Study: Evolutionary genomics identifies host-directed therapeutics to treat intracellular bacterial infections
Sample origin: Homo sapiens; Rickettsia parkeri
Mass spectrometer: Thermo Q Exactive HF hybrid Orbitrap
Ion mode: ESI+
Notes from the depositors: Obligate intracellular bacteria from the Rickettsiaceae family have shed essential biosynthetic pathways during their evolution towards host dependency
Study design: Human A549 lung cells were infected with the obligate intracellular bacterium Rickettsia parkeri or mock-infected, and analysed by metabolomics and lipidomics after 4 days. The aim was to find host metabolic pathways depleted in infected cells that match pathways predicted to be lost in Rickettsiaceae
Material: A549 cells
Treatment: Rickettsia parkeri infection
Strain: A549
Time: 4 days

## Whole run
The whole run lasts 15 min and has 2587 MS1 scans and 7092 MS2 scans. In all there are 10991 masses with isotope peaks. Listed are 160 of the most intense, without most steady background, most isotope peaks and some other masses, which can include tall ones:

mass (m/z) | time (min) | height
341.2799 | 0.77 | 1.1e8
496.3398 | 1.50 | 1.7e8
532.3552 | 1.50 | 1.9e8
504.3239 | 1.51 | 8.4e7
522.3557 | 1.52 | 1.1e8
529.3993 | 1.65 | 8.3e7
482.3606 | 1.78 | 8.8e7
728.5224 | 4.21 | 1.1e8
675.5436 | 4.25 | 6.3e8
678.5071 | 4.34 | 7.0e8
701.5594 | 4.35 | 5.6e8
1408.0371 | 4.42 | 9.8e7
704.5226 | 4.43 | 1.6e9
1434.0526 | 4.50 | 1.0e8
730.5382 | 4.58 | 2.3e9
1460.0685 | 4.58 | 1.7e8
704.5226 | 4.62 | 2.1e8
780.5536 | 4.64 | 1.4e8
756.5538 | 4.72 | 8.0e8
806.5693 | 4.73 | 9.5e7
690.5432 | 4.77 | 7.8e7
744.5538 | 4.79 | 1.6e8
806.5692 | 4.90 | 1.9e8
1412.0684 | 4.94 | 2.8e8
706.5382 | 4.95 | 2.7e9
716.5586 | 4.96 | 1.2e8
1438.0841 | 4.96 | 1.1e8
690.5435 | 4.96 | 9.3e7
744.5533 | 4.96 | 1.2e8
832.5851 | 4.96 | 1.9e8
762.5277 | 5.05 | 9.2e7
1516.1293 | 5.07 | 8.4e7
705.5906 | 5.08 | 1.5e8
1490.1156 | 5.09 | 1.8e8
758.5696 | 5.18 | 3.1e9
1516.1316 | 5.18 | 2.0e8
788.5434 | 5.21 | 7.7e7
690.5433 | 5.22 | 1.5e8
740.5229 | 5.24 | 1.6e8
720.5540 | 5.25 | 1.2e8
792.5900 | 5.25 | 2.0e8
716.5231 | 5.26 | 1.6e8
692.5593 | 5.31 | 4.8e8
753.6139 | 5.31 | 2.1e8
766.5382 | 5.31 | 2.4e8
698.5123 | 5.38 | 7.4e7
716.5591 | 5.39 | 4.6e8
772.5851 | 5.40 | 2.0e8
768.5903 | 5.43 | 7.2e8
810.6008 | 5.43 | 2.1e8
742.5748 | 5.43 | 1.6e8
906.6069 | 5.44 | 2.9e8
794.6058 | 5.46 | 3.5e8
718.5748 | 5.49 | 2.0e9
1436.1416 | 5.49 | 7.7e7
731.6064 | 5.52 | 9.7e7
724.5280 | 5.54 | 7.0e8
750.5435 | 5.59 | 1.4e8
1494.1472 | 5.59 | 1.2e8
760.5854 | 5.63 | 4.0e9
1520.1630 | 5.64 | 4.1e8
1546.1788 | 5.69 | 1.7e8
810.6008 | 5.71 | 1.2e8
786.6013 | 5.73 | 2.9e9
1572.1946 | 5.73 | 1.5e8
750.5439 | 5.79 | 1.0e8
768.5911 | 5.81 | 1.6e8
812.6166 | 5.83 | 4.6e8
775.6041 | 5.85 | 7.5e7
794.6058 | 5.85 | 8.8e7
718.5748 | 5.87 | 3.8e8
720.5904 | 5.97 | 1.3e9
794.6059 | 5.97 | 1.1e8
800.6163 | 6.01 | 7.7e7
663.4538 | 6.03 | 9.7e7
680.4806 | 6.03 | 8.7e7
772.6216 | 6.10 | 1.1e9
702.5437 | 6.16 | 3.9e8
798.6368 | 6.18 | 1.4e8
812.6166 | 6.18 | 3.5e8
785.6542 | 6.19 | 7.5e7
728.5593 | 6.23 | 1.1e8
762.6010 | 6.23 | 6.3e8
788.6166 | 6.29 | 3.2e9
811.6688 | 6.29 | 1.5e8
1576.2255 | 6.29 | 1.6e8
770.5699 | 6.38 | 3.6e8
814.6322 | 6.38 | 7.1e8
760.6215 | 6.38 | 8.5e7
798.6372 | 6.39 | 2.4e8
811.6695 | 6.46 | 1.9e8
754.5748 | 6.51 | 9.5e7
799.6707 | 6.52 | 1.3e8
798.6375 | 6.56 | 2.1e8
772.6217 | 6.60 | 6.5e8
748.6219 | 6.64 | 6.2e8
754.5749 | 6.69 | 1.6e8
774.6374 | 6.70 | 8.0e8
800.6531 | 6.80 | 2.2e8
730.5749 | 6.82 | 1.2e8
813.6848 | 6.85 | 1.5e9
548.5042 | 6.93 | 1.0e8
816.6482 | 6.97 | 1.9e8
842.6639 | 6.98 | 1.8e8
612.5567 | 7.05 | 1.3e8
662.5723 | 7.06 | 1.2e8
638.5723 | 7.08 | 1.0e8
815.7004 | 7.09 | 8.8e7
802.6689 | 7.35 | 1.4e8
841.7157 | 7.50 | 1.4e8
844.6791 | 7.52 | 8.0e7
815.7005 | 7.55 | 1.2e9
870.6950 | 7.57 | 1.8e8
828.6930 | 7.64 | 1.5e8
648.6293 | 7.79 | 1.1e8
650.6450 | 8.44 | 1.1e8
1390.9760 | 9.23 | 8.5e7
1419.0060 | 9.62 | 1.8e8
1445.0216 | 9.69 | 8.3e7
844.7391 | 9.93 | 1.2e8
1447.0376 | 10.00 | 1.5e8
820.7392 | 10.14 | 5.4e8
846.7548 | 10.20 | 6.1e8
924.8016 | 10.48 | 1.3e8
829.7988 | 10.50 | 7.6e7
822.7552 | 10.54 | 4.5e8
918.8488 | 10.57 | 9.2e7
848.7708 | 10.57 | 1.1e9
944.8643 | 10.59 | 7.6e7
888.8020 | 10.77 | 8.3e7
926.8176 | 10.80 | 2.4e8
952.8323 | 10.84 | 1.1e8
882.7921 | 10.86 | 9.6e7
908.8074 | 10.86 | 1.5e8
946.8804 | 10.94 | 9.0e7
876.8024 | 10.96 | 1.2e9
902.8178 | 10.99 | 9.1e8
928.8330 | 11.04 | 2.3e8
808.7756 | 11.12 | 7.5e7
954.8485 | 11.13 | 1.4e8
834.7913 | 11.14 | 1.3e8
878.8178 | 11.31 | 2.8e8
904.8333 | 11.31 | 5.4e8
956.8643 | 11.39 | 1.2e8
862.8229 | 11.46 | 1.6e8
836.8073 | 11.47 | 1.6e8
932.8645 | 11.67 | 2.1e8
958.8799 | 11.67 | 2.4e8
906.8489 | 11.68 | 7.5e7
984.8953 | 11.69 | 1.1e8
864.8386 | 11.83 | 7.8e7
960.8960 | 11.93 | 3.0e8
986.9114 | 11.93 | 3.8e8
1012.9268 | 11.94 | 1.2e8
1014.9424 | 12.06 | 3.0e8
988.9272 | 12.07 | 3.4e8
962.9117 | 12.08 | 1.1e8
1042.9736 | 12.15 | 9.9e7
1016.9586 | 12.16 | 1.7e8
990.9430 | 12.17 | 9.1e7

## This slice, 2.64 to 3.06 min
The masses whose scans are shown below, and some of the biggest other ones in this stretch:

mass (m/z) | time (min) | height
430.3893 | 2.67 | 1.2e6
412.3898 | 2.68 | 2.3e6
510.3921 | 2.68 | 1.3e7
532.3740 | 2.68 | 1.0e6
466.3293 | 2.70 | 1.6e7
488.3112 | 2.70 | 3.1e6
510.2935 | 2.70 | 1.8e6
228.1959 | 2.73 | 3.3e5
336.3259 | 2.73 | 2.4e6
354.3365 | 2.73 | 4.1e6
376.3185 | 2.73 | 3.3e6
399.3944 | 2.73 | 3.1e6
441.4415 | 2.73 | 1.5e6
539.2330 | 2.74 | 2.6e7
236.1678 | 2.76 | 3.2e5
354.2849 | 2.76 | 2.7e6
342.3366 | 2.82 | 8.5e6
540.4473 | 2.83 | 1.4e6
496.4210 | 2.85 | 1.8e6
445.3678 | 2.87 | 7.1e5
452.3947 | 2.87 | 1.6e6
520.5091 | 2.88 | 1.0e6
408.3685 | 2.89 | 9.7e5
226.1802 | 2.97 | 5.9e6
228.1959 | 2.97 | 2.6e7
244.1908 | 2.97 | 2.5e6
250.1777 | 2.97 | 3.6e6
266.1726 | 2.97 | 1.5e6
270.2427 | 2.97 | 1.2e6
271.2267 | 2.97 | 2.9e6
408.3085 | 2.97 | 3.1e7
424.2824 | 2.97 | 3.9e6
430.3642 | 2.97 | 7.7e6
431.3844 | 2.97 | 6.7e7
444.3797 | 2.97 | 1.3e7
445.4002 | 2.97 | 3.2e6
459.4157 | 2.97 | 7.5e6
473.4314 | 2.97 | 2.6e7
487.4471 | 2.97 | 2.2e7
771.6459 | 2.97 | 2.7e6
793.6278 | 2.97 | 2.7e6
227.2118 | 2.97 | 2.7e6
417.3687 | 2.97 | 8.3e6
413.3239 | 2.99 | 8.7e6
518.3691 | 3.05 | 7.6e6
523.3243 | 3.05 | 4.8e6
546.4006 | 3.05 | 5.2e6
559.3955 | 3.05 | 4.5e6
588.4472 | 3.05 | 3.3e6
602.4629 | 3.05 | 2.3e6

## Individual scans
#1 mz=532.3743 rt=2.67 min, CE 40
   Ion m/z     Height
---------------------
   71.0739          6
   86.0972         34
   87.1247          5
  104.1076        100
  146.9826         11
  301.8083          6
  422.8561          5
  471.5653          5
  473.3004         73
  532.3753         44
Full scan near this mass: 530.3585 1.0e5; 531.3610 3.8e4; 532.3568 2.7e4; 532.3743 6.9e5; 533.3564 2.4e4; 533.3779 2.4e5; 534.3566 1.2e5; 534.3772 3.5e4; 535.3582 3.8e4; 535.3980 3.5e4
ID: Tentatively the lipid PC O-18:0 (C26H56NO6P, [M+Na]+). This ion alone may not settle the call.
Peaks: 86.0972 C5H12N+; 104.1076 C5H14NO+; 146.9826 C2H5NaO4P+; 532.3753 C26H56NNaO6P+ precursor

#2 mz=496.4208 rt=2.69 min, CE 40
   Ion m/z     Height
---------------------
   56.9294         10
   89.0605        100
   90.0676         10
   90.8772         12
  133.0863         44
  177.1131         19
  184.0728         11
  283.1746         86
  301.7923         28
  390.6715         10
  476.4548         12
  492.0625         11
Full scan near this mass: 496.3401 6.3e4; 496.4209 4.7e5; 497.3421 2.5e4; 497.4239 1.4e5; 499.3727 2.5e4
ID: Ion formula C26H58NO7+; adduct and structure open. This scan alone may not settle the call.

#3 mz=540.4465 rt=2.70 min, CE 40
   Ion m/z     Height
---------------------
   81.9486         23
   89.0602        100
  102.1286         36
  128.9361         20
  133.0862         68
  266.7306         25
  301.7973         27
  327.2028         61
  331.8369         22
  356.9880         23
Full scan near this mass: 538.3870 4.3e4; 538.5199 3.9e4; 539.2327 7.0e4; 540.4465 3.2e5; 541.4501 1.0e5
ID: Best ion formula, uncertain: C28H62NO8+.
Peaks: 327.2028 C14H31O8+

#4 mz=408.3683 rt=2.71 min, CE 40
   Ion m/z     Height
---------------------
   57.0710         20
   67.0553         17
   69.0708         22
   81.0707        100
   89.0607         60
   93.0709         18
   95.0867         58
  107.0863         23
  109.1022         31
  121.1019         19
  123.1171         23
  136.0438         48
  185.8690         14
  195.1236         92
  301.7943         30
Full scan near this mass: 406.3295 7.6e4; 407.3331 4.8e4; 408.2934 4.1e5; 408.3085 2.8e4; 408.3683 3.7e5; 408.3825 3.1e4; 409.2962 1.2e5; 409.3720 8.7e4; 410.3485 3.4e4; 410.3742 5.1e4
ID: Ion C22H50NO5+, likely [M+NH4]+ of C22H46O5; structure open. This scan alone may not settle the call. The spectrum may be mixed.
Peaks: 57.0710 C4H9+; 67.0553 C5H7+; 69.0708 C5H9+; 81.0707 C6H9+; 93.0709 C7H9+; 95.0867 C7H11+; 107.0863 C8H11+; 109.1022 C8H13+; 121.1019 C9H13+; 123.1171 C9H15+; 195.1236 C8H19O5+
Structure candidates for C22H46O5 [M+NH4]+, most likely first: 2-[2-[2-(2-tetradecoxyethoxy)ethoxy]ethoxy]ethanol, CCCCCCCCCCCCCCOCCOCCOCCOCCO, p=0.19; none of these, p=0.81

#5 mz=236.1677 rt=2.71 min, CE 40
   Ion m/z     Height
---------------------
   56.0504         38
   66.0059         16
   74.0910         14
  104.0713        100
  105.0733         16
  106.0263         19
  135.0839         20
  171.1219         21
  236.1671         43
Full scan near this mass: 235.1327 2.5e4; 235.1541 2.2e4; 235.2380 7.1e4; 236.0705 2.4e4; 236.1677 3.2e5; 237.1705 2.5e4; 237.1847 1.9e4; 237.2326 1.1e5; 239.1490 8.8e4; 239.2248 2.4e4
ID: Formula candidates: C11H26NO2S+, score 0.39. Small ions: 104.0713 C4H10NO2+.

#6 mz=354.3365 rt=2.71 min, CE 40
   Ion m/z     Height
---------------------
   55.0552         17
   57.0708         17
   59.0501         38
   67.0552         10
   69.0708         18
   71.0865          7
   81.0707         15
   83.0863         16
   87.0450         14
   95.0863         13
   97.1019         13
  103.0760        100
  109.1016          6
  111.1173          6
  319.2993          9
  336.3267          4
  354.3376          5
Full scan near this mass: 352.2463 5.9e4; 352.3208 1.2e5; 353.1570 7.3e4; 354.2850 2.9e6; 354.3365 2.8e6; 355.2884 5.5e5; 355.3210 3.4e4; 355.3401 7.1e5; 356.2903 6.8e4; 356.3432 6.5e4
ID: Ion formula C22H44NO2+; adduct and structure open.
Peaks: 55.0552 C4H7+; 57.0708 C4H9+; 59.0501 C3H7O+; 67.0552 C5H7+; 69.0708 C5H9+; 71.0865 C5H11+; 81.0707 C6H9+; 83.0863 C6H11+; 87.0450 C4H7O2+; 95.0863 C7H11+; 97.1019 C7H13+; 103.0760 C5H11O2+; 109.1016 C8H13+; 111.1173 C8H15+; 354.3376 C22H44NO2+ precursor

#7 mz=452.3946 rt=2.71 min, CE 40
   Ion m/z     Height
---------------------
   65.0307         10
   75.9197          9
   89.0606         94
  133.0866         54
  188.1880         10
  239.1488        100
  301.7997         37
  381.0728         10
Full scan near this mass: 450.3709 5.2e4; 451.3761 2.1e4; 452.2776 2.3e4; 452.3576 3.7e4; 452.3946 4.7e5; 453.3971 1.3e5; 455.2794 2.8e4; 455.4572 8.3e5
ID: Best ion formula, uncertain: C24H54NO6+. This scan alone may not settle the call.

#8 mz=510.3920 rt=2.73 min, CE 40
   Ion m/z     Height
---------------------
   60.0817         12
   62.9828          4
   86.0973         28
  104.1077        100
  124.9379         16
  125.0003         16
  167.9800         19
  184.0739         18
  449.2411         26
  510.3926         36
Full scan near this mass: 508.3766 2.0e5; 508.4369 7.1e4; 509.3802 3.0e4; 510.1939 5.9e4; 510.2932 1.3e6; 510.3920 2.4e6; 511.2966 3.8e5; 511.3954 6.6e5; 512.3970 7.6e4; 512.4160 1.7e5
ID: Comes out with scan 1, and together they fit one molecule, C26H56NO6P, as [M+Na]+ there and [M+H]+ here. So this ion is probably C26H57NO6P+.
Peaks: 60.0817 C3H10N+; 86.0973 C5H12N+; 104.1077 C5H14NO+; 125.0003 C2H6O4P+; 184.0739 C5H15NO4P+; 510.3926 C26H57NO6P+ precursor

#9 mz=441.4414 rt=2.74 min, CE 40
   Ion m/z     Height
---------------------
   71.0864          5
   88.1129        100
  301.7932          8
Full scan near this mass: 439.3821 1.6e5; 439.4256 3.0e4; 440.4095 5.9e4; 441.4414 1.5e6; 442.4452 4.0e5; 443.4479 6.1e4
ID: Formula candidates: C27H57N2O2+, score 0.57. If right, neutral C27H56N2O2, [M+H]+. Under C27H57N2O2+: fragment formulas: 88.1129 C5H14N+, 71.0864 C5H11+.

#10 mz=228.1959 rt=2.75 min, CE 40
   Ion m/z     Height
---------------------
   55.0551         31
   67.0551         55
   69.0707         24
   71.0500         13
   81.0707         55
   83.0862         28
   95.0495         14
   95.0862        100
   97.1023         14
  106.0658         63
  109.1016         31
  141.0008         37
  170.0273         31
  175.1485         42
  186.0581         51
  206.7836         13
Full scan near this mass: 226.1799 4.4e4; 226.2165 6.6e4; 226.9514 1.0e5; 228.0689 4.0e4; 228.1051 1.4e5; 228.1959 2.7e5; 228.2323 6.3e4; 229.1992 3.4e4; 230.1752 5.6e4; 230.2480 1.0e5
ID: Ion C13H26NO2+, likely [M+H]+ of C13H25NO2; structure open. This scan alone may not settle the call.
Peaks: 55.0551 C4H7+; 67.0551 C5H7+; 69.0707 C5H9+; 71.0500 C4H7O+; 81.0707 C6H9+; 83.0862 C6H11+; 95.0495 C6H7O+; 95.0862 C7H11+; 97.1023 C7H13+; 106.0658 C7H8N+; 109.1016 C8H13+; 175.1485 C13H19+ (loss of 2 H2O + NH3)

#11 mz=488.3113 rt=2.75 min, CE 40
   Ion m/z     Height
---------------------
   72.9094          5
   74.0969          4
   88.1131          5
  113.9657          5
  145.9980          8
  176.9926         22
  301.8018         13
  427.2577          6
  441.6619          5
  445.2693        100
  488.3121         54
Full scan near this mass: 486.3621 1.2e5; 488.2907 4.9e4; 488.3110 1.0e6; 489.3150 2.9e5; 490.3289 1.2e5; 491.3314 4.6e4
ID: Ion formula C23H48NNaO6P+; adduct and structure open. This ion alone may not settle the call.

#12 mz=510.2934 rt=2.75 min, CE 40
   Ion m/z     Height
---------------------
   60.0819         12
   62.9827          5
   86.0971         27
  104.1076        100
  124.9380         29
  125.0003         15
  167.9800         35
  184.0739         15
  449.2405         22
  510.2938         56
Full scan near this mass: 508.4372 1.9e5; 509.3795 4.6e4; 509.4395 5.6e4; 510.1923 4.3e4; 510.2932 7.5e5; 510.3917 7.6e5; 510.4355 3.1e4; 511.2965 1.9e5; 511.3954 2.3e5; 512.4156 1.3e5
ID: Comes out with scan 11, and together they fit one molecule, C23H48NO6P, as [M+Na]+ there and [M+2Na-H]+ here. From this scan alone: Small ions: 104.1076 C5H14NO+, 86.0971 C5H12N+. The spectrum may be mixed.

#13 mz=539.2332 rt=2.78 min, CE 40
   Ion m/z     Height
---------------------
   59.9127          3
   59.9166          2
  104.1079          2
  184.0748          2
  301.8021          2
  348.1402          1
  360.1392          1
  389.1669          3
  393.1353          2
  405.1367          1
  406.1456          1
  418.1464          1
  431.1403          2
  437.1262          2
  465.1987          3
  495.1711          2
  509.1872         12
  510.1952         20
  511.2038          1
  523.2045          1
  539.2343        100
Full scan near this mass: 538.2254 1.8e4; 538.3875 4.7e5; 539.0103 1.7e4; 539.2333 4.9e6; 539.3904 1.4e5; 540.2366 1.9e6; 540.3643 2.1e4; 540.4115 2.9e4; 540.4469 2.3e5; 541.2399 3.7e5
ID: Ion formula C36H31N2O3+; adduct and structure open.

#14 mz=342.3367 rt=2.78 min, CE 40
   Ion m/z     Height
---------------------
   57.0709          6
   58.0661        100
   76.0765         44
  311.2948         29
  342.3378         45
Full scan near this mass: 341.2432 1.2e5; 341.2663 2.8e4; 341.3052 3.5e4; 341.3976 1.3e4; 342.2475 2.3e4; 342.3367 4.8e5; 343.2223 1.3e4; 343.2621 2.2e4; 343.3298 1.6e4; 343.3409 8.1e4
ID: Ion C21H44NO2+, likely [M+H]+ of C21H43NO2; structure open.
Peaks: 57.0709 C4H9+; 58.0661 C3H8N+; 76.0765 C3H10NO+; 342.3378 C21H44NO2+ precursor
Structure candidates for C21H43NO2 [M+H]+, most likely first: N-(2-hydroxyethyl)-N-methyloctadecanamide, CCCCCCCCCCCCCCCCCC(=O)N(C)CCO, p=0.07; 2-(methylamino)ethyl octadecanoate, CCCCCCCCCCCCCCCCCC(=O)OCCNC, p=0.03; none of these, p=0.90

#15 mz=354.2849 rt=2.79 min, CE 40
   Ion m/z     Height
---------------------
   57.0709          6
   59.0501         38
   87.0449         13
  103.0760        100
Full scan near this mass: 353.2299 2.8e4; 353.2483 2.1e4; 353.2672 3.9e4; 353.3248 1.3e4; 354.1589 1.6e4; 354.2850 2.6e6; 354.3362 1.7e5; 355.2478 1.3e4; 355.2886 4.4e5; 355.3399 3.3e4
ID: Ion C17H40NO6+, likely [M+NH4]+ of C17H36O6; structure open. Class: Organooxygen compounds.
Peaks: 57.0709 C4H9+; 59.0501 C3H7O+; 87.0449 C4H7O2+; 103.0760 C5H11O2+
Structure candidates for C17H36O6 [M+NH4]+, most likely first: CCCCOCCOCCOCOCCOCCOCCCC, p=0.38; none of these, p=0.62

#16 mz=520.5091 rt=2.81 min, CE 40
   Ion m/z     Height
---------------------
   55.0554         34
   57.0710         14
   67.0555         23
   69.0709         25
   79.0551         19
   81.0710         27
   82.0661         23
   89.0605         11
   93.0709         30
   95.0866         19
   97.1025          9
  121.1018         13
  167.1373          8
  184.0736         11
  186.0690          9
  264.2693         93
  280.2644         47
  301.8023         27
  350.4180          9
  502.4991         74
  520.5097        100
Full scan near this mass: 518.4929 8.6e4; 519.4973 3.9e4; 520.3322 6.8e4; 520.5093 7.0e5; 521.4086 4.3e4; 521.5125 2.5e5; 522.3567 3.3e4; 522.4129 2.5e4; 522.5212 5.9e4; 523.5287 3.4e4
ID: The fragments point to ceramide: Cer 18:1;O2/16:0, C34H67NO3, [M+H-H2O]+. Double-bond positions are not determined.
Peaks: 55.0554 C4H7+; 57.0710 C4H9+; 67.0555 C5H7+; 69.0709 C5H9+; 79.0551 C6H7+; 81.0710 C6H9+; 82.0661 C5H8N+; 93.0709 C7H9+; 95.0866 C7H11+; 97.1025 C7H13+; 121.1018 C9H13+; 264.2693 C18H34N+; 280.2644 C18H34NO+; 520.5097 C34H66NO2+ precursor

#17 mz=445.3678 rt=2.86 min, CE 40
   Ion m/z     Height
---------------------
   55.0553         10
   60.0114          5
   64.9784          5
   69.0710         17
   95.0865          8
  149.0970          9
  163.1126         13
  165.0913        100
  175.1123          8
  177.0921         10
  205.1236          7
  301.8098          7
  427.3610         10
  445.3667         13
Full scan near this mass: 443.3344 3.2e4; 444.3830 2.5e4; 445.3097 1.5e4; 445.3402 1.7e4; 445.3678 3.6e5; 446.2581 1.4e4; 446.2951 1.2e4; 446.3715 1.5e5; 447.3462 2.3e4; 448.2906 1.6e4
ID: Ion formula C29H49O3+; adduct and structure open. Class: Prenol lipids.
Peaks: 55.0553 C4H7+; 69.0710 C5H9+; 95.0865 C7H11+; 149.0970 C10H13O+; 163.1126 C11H15O+; 165.0913 C10H13O2+; 175.1123 C12H15O+; 177.0921 C11H13O2+; 205.1236 C13H17O2+; 427.3610 C29H47O2+ (loss of H2O); 445.3667 C29H49O3+ precursor

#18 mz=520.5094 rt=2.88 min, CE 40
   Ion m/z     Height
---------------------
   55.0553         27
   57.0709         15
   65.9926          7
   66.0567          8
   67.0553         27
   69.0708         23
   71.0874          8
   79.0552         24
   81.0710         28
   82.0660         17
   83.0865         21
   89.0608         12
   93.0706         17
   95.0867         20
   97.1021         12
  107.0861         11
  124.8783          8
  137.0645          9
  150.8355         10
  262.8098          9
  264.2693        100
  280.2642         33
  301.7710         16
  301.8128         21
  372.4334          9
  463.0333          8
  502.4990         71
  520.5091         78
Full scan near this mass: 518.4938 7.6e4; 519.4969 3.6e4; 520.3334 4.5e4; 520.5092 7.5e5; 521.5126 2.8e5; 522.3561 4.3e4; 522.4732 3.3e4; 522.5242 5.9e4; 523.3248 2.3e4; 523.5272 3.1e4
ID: Level 3: Cer 18:1;O2/16:0 | C34H67NO3 | [M+H-H2O]+.
Peaks: 55.0553 C4H7+; 57.0709 C4H9+; 67.0553 C5H7+; 69.0708 C5H9+; 79.0552 C6H7+; 81.0710 C6H9+; 82.0660 C5H8N+; 83.0865 C6H11+; 93.0706 C7H9+; 95.0867 C7H11+; 97.1021 C7H13+; 107.0861 C8H11+; 520.5091 C34H66NO2+ precursor

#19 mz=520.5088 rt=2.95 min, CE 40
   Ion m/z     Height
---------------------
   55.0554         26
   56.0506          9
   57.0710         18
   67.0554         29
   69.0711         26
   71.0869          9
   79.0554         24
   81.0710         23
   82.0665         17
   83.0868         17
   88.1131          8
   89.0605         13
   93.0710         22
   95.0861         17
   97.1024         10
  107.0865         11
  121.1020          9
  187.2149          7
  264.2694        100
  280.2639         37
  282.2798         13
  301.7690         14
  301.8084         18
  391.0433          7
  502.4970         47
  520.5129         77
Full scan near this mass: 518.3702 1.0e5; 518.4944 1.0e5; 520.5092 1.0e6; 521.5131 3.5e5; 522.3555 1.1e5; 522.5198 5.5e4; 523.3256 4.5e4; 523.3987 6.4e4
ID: ceramide; Cer 18:1;O2/16:0; C34H67NO3; [M+H-H2O]+. Double-bond positions are not determined.
Peaks: 55.0554 C4H7+; 56.0506 C3H6N+; 57.0710 C4H9+; 67.0554 C5H7+; 69.0711 C5H9+; 71.0869 C5H11+; 79.0554 C6H7+; 81.0710 C6H9+; 82.0665 C5H8N+; 83.0868 C6H11+; 88.1131 C5H14N+; 93.0710 C7H9+; 95.0861 C7H11+; 97.1024 C7H13+; 107.0865 C8H11+; 121.1020 C9H13+; 264.2694 C18H34N+; 520.5129 C34H66NO2+ precursor

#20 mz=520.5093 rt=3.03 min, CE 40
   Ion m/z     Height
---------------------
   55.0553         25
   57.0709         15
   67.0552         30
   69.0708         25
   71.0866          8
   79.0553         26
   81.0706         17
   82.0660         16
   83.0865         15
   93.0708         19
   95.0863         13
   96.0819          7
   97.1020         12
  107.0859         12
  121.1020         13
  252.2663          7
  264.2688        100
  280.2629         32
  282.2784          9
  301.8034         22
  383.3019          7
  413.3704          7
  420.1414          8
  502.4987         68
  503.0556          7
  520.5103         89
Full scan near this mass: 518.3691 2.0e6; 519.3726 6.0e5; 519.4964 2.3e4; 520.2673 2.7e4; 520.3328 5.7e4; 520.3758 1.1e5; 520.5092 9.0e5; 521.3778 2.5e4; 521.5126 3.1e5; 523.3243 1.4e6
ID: The fragments point to ceramide: Cer 18:1;O2/16:0, C34H67NO3, [M+H-H2O]+.
Peaks: 55.0553 C4H7+; 57.0709 C4H9+; 67.0552 C5H7+; 69.0708 C5H9+; 71.0866 C5H11+; 79.0553 C6H7+; 81.0706 C6H9+; 82.0660 C5H8N+; 83.0865 C6H11+; 93.0708 C7H9+; 95.0863 C7H11+; 96.0819 C6H10N+; 97.1020 C7H13+; 107.0859 C8H11+; 121.1020 C9H13+; 520.5103 C34H66NO2+ precursor

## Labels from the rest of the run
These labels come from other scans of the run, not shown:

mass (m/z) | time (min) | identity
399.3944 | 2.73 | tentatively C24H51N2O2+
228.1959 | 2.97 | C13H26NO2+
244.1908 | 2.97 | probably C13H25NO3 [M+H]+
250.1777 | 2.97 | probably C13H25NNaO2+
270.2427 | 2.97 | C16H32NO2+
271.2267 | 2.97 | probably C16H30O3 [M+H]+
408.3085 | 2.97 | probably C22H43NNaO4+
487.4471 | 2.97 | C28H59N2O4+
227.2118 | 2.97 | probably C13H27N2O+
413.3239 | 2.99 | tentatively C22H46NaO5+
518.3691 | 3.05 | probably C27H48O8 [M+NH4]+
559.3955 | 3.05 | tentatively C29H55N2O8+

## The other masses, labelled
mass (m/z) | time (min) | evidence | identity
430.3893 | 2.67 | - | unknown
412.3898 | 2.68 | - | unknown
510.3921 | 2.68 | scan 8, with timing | probably [M+H]+ of the molecule that gives 532.3740 (tentatively PC O-18:0)
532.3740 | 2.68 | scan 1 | tentatively PC O-18:0, C26H56NO6P [M+Na]+
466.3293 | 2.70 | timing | probably [M+H]+ of the molecule that gives 488.3112 (C23H48NO6P)
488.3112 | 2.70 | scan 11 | probably C23H48NNaO6P+, which with 466.3293 and 510.2935 fits [M+Na]+ of C23H48NO6P
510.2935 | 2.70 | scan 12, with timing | probably [M+2Na-H]+ of the molecule that gives 488.3112 (C23H48NO6P)
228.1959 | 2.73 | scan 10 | probably C13H25NO2 [M+H]+
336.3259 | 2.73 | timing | probably [M+H-H2O]+ of the molecule that gives 354.3365 (C22H43NO2)
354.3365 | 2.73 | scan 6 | C22H44NO2+, which with 376.3185 and 336.3259 fits [M+H]+ of C22H43NO2
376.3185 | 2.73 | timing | probably [M+Na]+ of the molecule that gives 354.3365 (C22H43NO2)
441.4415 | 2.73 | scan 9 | unknown
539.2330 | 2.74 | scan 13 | probably C36H31N2O3+
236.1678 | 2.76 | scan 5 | unknown
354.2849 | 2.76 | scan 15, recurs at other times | probably C17H36O6 [M+NH4]+ (perhaps background, or a peak's tail)
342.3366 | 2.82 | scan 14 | probably C21H43NO2 [M+H]+
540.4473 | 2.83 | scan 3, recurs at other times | tentatively C28H62NO8+ (perhaps background, or a peak's tail)
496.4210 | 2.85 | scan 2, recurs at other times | probably C26H58NO7+ (perhaps background, or a peak's tail)
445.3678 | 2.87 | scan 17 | C29H49O3+
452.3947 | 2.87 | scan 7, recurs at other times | tentatively C24H54NO6+ (perhaps background, or a peak's tail)
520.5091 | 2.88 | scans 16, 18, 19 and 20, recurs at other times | Cer 18:1;O2/16:0, C34H67NO3 [M+H-H2O]+ (perhaps background, or a peak's tail)
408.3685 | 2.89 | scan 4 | probably C22H46O5 [M+NH4]+ (the spectrum may be mixed)
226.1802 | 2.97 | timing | probably [M+H-H2O]+ of the molecule that gives 244.1908 (C13H25NO3)
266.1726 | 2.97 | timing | probably [M+Na]+ of the molecule that gives 244.1908 (C13H25NO3)
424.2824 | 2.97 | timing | probably [M+K]+ of the molecule that gives 408.3085 (C22H43NO4)
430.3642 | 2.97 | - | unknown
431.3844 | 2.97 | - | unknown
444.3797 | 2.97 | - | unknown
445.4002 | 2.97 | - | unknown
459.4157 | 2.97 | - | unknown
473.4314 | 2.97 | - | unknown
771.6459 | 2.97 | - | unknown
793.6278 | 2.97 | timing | probably [2M+Na]+ of the molecule that gives 408.3085 (C22H43NO4)
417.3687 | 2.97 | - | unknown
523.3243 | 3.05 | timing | probably [M+Na]+ of the molecule that gives 518.3691 (C27H48O8)
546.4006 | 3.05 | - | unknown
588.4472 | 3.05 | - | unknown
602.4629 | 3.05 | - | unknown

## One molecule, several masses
- At 2.68 min, 2 masses probably come from one molecule, tentatively PC O-18:0 (C26H56NO6P): 532.3740 [M+Na]+ and 510.3921 [M+H]+.
- At 2.70 min, 3 masses probably come from one molecule, C23H48NO6P: 488.3112 [M+Na]+, 466.3293 [M+H]+ and 510.2935 [M+2Na-H]+.
- At 2.73 min, 3 masses probably come from one molecule, C22H43NO2: 354.3365 [M+H]+, 376.3185 [M+Na]+ and 336.3259 [M+H-H2O]+.
- At 2.97 min, 3 masses probably come from one molecule, C13H25NO3: 244.1908 [M+H]+, 266.1726 [M+Na]+ and 226.1802 [M+H-H2O]+.
- At 2.97 min, 3 masses probably come from one molecule, C22H43NO4: 408.3085 [M+Na]+, 424.2824 [M+K]+ and 793.6278 [2M+Na]+.
- At 3.05 min, 2 masses probably come from one molecule, C27H48O8: 518.3691 [M+NH4]+ and 523.3243 [M+Na]+.